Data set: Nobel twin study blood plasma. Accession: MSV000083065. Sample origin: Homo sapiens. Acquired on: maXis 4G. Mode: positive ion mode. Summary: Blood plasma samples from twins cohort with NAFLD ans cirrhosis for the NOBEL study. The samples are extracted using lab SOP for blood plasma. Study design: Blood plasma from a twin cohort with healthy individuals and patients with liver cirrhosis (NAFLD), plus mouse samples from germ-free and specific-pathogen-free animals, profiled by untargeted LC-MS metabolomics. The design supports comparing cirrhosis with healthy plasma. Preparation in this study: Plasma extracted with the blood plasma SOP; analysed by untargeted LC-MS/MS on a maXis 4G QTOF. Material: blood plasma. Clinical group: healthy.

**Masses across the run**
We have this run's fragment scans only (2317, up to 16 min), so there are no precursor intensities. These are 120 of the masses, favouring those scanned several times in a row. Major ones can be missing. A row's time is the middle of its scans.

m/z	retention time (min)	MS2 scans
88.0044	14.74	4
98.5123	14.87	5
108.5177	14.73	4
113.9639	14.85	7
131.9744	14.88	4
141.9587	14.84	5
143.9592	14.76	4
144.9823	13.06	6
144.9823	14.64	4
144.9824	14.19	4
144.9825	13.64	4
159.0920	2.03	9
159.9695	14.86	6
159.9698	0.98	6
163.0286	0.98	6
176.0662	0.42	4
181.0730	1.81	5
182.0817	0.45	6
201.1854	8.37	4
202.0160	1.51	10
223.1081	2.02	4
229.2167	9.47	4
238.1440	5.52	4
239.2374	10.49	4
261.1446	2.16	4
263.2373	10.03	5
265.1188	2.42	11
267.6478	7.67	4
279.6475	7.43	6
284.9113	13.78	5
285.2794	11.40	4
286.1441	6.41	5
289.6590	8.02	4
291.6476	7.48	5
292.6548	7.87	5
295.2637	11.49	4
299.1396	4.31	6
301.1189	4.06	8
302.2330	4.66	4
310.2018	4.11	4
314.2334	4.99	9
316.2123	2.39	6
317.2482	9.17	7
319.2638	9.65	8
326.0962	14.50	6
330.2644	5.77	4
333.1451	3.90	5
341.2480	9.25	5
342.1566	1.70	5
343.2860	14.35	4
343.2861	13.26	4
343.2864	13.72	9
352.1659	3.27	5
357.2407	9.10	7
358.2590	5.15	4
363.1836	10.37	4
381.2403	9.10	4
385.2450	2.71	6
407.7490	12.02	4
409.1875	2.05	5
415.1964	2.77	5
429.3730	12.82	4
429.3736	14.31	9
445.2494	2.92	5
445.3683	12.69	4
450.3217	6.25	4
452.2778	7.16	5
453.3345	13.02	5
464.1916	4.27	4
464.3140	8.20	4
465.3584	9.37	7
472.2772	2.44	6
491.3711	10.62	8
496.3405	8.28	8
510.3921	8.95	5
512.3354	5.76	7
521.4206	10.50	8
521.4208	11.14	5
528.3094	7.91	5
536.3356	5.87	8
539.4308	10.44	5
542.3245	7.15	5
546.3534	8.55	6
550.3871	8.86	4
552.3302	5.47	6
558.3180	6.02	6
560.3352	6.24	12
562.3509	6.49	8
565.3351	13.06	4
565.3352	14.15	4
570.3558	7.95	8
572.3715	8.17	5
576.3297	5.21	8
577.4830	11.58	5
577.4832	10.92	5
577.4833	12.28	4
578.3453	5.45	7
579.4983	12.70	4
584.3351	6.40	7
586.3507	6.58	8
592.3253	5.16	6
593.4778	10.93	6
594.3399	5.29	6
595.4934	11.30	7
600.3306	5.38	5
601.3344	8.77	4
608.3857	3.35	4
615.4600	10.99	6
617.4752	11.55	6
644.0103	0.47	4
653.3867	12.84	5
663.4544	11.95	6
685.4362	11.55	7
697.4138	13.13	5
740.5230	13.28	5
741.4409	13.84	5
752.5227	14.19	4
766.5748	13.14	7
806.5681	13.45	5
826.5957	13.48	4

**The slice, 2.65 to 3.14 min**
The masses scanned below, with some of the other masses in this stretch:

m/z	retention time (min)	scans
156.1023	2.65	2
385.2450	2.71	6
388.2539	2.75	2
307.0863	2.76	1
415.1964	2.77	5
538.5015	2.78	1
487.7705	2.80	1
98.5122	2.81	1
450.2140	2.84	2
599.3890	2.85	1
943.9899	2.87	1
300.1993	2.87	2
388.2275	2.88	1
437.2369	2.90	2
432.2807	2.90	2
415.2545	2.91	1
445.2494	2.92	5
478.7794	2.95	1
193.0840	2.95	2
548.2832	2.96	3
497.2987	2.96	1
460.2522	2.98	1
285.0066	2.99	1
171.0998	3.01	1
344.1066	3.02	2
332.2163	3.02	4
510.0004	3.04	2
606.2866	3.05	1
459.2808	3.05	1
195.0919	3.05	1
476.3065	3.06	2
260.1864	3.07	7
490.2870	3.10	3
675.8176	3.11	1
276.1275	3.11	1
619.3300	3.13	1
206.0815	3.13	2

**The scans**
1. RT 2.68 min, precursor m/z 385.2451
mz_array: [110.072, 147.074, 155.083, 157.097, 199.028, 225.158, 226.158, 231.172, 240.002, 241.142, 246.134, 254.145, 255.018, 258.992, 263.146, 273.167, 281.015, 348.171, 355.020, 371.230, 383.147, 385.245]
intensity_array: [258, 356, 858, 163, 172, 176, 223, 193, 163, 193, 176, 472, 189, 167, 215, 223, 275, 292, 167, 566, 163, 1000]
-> By mass alone: 157.097 C7H13N2O2+, 110.072 C5H8N3+. Commonly read as 110.072 (histidine immonium), though other structures fit.

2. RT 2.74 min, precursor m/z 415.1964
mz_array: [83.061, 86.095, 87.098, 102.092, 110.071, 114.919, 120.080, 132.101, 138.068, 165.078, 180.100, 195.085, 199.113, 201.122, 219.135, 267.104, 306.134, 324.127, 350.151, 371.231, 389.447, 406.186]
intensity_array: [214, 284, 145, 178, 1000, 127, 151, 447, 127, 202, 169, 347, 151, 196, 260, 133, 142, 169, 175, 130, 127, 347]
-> By mass alone: 120.080 C8H10N+, 110.071 C5H8N3+, 102.092 C5H12NO+. Commonly read as 120.080 (phenylalanine immonium), 110.071 (histidine immonium), though other structures fit.

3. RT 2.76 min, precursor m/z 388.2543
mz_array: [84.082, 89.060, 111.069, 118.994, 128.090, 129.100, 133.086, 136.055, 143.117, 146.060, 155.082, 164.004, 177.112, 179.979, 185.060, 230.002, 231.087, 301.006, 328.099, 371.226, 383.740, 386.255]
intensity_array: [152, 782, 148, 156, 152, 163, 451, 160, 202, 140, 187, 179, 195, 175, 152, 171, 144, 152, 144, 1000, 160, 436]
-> Tentative composition C16H38NO9+. Some main peaks are unassigned, so the spectrum may be mixed.

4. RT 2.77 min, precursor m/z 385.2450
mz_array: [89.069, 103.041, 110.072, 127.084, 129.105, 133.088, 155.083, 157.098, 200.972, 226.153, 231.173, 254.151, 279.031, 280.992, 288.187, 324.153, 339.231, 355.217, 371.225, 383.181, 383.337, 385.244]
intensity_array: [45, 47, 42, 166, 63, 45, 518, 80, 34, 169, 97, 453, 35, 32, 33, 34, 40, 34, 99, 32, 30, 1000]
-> Tentative composition C18H33N4O5+.

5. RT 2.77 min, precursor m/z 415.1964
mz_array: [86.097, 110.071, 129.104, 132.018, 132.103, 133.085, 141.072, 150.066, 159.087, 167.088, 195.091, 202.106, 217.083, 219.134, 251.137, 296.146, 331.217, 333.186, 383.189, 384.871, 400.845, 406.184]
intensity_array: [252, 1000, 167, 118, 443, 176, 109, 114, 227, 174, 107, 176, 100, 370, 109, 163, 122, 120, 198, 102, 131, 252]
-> By mass alone: 132.103 C6H14NO2+, 110.071 C5H8N3+. Commonly read as 110.071 (histidine immonium), though other structures fit.

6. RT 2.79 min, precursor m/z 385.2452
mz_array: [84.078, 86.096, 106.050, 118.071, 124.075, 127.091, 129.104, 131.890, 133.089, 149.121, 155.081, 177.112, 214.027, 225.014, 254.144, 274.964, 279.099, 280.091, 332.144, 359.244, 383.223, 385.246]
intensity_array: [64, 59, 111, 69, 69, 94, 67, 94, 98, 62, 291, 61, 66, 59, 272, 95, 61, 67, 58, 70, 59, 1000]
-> Tentative composition C18H33N4O5+.

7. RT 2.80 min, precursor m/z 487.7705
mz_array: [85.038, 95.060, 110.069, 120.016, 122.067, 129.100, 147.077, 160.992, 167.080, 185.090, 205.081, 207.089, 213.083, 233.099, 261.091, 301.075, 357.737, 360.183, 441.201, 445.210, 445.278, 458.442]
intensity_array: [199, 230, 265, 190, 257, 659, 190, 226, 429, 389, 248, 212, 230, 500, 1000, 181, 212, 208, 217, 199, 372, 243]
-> By mass alone: 147.077 C5H11N2O3+, 95.060 C5H7N2+.

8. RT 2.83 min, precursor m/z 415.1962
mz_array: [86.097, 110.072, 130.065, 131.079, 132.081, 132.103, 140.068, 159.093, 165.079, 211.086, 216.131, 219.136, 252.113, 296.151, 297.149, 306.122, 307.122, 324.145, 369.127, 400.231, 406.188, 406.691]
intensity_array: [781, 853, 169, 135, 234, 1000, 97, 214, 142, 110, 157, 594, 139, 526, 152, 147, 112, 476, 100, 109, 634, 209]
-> By mass alone: 132.081 C9H10N+, 130.065 C9H8N+, 86.097 C5H12N+. Commonly read as 130.065 (indole methylene), 86.097 (leucine or isoleucine immonium), though other structures fit.

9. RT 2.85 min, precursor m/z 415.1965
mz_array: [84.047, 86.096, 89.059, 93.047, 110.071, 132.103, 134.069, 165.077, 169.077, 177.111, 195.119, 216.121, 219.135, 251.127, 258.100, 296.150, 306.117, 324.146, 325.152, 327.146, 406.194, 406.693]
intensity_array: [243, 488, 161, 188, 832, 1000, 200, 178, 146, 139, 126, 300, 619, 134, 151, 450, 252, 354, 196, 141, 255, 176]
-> By mass alone: 132.103 C6H14NO2+, 86.096 C5H12N+. Commonly read as 86.096 (leucine or isoleucine immonium), though other structures fit.

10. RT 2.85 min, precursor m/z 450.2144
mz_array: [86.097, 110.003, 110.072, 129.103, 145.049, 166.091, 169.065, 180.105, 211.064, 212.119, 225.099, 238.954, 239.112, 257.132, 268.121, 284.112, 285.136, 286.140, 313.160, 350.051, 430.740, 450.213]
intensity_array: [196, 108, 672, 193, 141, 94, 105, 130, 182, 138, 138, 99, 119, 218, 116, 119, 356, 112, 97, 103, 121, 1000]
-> Likely formula C24H27N5O4 ([M+H]+, ion C24H28N5O4+). This scan alone may not settle the call. Confidence 0.71.
Chance of each structure for C24H27N5O4 [M+H]+:
- NC(Cc1ccccc1)C(=O)NC(Cc1cnc[nH]1)C(=O)NC(Cc1ccccc1)C(=O)O 0.23
- NC(Cc1cnc[nH]1)C(=O)NC(Cc1ccccc1)C(=O)NC(Cc1ccccc1)C(=O)O 0.22
- none of these 0.55
Peak formulas, by exact mass:
- 86.097 C5H12N+
- 110.072 C5H8N3+
- 129.103 C6H13N2O+
- 145.049 C6H9O4+
- 169.065 C12H9O+
- 212.119 C13H14N3+
- 225.099 C9H13N4O3+
- 257.132 C20H17+
- 285.136 C15H17N4O2+
- 450.213 precursor

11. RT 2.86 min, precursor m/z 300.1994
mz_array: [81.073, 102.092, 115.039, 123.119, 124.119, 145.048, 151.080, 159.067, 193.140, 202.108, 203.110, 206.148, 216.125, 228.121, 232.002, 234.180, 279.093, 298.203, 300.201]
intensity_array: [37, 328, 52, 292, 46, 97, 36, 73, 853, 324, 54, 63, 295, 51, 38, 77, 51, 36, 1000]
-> By mass alone: 102.092 C5H12NO+.

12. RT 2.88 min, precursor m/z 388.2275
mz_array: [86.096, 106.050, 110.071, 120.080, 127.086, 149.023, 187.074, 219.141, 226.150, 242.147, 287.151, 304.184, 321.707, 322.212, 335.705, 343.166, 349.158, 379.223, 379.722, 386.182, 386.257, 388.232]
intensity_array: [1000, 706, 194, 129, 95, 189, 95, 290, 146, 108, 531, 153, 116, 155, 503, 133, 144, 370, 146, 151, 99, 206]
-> By mass alone: 106.050 C3H8NO3+, 86.096 C5H12N+. Commonly read as 86.096 (leucine or isoleucine immonium), though other structures fit.

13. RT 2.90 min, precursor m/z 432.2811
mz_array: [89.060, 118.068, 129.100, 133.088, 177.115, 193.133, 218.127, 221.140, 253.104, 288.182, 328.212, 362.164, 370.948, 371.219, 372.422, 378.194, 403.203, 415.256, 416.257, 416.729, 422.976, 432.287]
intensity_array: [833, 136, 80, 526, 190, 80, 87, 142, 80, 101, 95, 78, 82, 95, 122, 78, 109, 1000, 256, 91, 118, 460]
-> Tentative composition C18H42NO10+. This ion alone may not settle the call.

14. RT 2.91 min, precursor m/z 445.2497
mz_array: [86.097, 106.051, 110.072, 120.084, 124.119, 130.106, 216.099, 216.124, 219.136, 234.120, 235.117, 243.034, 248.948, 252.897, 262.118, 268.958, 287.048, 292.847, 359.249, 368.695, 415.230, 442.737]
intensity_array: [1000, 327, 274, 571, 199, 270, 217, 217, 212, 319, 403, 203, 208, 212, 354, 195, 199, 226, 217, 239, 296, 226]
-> Tentative composition C28H33N2O3+. This scan alone may not settle the call. Some main peaks are unassigned, so the spectrum may be mixed.

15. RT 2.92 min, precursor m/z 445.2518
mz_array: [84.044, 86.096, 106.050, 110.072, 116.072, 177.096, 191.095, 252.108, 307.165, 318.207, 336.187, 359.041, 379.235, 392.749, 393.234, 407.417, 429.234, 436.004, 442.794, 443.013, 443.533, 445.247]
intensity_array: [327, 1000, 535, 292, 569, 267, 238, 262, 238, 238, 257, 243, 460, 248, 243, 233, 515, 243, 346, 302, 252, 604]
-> By mass alone: 110.072 C5H8N3+, 106.050 C3H8NO3+, 86.096 C5H12N+, 84.044 C4H6NO+. Commonly read as 110.072 (histidine immonium), 86.096 (leucine or isoleucine immonium), 84.044 (glutamate or glutamine fragment), though other structures fit.

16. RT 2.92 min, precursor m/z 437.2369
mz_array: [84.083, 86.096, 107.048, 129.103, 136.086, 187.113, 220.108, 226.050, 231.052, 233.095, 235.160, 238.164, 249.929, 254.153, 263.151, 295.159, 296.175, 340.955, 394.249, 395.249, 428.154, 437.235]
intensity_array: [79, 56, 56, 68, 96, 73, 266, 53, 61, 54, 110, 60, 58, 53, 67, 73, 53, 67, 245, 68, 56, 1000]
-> By mass alone: 129.103 C6H13N2O+, 86.096 C5H12N+. Commonly read as 86.096 (leucine or isoleucine immonium), though other structures fit.

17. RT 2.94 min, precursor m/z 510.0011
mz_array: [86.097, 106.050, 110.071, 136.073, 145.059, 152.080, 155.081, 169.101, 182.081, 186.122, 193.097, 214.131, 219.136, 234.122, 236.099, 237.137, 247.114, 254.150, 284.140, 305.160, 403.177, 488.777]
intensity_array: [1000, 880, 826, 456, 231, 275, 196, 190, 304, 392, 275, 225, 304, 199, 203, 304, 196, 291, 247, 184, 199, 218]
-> By mass alone: 169.101 C13H13+, 110.071 C5H8N3+, 106.050 C3H8NO3+, 86.097 C5H12N+. Commonly read as 110.071 (histidine immonium), 86.097 (leucine or isoleucine immonium), though other structures fit.

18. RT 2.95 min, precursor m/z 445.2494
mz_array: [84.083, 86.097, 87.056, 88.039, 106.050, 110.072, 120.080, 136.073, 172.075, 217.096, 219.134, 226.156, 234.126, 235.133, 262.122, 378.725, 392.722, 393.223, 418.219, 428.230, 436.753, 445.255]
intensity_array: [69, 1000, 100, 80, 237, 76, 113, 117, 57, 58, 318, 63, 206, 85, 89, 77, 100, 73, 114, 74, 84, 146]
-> Tentative composition C28H33N2O3+. This scan alone may not settle the call. Confidence 0.80.
Peak formulas, by exact mass:
- 86.097 C5H12N+
- 87.056 C3H7N2O+
- 88.039 C3H6NO2+
- 106.050 C3H8NO3+
- 120.080 C8H10N+
- 172.075 C11H10NO+
- 234.126 C14H18O3+•
- 235.133 C14H19O3+
- 262.122 C18H16NO+

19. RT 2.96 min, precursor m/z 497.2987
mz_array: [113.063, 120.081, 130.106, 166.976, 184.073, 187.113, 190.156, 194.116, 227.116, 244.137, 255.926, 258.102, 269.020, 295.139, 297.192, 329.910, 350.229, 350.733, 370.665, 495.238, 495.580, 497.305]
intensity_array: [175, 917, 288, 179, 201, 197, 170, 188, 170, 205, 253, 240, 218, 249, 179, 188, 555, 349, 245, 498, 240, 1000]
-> By mass alone: 120.081 C8H10N+. Commonly read as 120.081 (phenylalanine immonium), though other structures fit.

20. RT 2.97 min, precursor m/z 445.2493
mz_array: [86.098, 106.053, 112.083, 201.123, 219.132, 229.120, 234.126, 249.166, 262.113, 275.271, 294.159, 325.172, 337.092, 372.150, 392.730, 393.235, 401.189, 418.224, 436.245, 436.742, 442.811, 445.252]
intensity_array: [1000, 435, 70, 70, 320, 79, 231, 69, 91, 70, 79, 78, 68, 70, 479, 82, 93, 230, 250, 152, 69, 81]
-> Tentative composition C28H33N2O3+.

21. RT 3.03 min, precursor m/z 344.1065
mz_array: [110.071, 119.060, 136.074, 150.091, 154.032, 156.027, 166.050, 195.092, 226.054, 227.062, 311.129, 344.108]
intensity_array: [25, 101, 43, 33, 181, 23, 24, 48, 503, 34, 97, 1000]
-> Likely formula C17H17N3O3S ([M+H]+, ion C17H18N3O3S+). Confidence 0.94. Likely class: Benzimidazoles.
Chance of each structure for C17H17N3O3S [M+H]+:
- Cc1c(OCCC(=O)O)ccnc1CSc1nc2ccccc2[nH]1 (in silico) 0.22
- none of these 0.78
Peak formulas, by exact mass:
- 110.071 C5H8N3+
- 119.060 C7H7N2+
- 150.091 C9H12NO+
- 154.032 C7H8NOS+
- 166.050 C8H8NO3+
- 195.092 C13H11N2+
- 226.054 C10H12NO3S+
- 344.108 precursor

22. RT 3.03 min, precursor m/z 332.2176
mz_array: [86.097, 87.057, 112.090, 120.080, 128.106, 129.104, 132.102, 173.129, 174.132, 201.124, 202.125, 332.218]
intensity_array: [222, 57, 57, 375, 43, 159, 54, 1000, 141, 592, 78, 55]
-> Likely formula C15H29N3O5 ([M+H]+, ion C15H30N3O5+). This scan alone may not settle the call. Confidence 0.72.
Chance of each structure for C15H29N3O5 [M+H]+:
- Ser-Ile-Ile, CCC(C)C(NC(=O)C(NC(=O)C(N)CO)C(C)CC)C(=O)O 0.16
- Ser-Leu-Leu, CC(C)CC(NC(=O)C(CC(C)C)NC(=O)C(N)CO)C(=O)O 0.14
- Ser-Ile-Leu, CCC(C)C(NC(=O)C(N)CO)C(=O)NC(CC(C)C)C(=O)O 0.07
- Thr-Val-Leu, CC(C)CC(NC(=O)C(NC(=O)C(N)C(C)O)C(C)C)C(=O)O 0.06
- Ser-Leu-Ile, CCC(C)C(NC(=O)C(CC(C)C)NC(=O)C(N)CO)C(=O)O 0.06
- none of these 0.51
Peak formulas, by exact mass:
- 86.097 C5H12N+
- 120.080 C8H10N+
- 128.106 C7H14NO+
- 132.102 C6H14NO2+
- 173.129 C8H17N2O2+
- 201.124 C9H17N2O3+
- 332.218 precursor

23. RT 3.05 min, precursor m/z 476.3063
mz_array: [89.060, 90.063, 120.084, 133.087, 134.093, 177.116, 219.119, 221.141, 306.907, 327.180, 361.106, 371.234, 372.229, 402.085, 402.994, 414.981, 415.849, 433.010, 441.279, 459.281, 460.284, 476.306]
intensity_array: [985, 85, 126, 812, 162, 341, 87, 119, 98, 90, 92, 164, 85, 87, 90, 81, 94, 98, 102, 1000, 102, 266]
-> Tentative composition C20H46NO11+. Confidence 0.74. Likely class: Organooxygen compounds.
Peak formulas, by exact mass:
- 89.060 C4H9O2+
- 133.087 C6H13O3+
- 177.116 C11H15NO+•
- 221.141 C13H19NO2+•
- 459.281 C20H43O11+ loss of NH3
- 476.306 precursor

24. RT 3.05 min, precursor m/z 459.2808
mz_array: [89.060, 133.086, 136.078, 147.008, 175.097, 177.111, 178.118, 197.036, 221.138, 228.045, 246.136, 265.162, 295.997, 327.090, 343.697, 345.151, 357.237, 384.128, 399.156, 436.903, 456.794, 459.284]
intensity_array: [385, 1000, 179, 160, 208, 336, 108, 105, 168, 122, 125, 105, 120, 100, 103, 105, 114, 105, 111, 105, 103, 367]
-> [M+H]+ of C20H42O11, probably decaethylene glycol, OCCOCCOCCOCCOCCOCCOCCOCCOCCOCCO. Confidence 0.82. Likely class: Organooxygen compounds.
Chance of each structure for C20H42O11 [M+H]+:
- decaethylene glycol, OCCOCCOCCOCCOCCOCCOCCOCCOCCOCCO 0.82
- COC(COCCOCCOCCOCCOCCOCCOCCOCCO)OC 0.04
- CCOC(O)COCCOCCOCCOCCOCCOCCOCCOCCO 0.03
- none of these 0.11
Peak formulas, by exact mass:
- 89.060 C4H9O2+ (*CCOCCO)
- 133.086 C6H13O3+ (*CCOCCOCCO)
- 175.097 C8H15O4+
- 177.111 C8H17O4+ (*CCOCCOCCOCCO)
- 221.138 C10H21O5+ (*CCOCCOCCOCCOCCO)
- 459.284 precursor

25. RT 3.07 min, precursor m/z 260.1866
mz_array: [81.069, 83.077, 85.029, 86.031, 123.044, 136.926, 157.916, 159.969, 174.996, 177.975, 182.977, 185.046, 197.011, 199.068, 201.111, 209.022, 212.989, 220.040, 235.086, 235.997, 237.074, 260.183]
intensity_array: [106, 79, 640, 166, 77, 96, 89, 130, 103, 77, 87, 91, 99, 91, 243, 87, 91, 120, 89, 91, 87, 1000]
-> No confident match or formula.

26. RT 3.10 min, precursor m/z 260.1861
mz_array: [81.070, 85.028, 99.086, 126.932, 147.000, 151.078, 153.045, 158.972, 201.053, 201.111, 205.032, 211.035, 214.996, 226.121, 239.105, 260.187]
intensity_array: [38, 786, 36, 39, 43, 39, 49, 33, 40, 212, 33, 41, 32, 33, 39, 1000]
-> The ion is C13H26NO4+. Confidence 0.99.
Peak formulas, by exact mass:
- 81.070 C6H9+
- 85.028 C4H5O2+
- 260.187 precursor

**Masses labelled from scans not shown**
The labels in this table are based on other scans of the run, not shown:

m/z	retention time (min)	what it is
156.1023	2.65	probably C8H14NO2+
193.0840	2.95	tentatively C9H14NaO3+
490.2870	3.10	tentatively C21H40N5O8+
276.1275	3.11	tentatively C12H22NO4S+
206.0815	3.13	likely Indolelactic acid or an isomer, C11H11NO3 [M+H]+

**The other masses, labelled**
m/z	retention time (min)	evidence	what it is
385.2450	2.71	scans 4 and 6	tentatively C18H33N4O5+
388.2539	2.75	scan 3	tentatively C16H38NO9+ (the spectrum may be mixed)
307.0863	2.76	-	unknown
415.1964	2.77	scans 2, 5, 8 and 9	unknown
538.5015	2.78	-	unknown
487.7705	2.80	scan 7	unknown
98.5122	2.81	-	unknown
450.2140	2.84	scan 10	probably C24H27N5O4 [M+H]+
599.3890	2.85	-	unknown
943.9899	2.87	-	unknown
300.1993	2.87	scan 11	unknown
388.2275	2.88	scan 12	unknown
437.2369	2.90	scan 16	unknown
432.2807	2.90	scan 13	tentatively C18H42NO10+
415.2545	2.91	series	probably a PEG-type polymer or detergent, one of a series 44.026 Da apart in neutral mass
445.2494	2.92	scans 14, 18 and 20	tentatively C28H33N2O3+ (the spectrum may be mixed)
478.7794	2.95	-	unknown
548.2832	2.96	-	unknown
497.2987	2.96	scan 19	unknown
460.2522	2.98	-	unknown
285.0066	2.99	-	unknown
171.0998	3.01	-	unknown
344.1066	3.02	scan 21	probably C17H17N3O3S [M+H]+
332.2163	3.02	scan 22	probably C15H29N3O5 [M+H]+
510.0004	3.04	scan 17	unknown
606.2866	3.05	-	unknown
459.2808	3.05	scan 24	likely decaethylene glycol, C20H42O11 [M+H]+, usually a lab contaminant
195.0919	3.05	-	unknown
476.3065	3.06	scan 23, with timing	probably [M+NH4]+ of the molecule that gives 459.2808 (likely decaethylene glycol), usually a lab contaminant
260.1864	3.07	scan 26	C13H26NO4+
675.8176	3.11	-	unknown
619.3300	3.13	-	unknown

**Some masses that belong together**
- At 3.05 min, 2 masses probably come from one molecule, likely decaethylene glycol (C20H42O11), usually a lab contaminant: 459.2808 [M+H]+ and 476.3065 [M+NH4]+.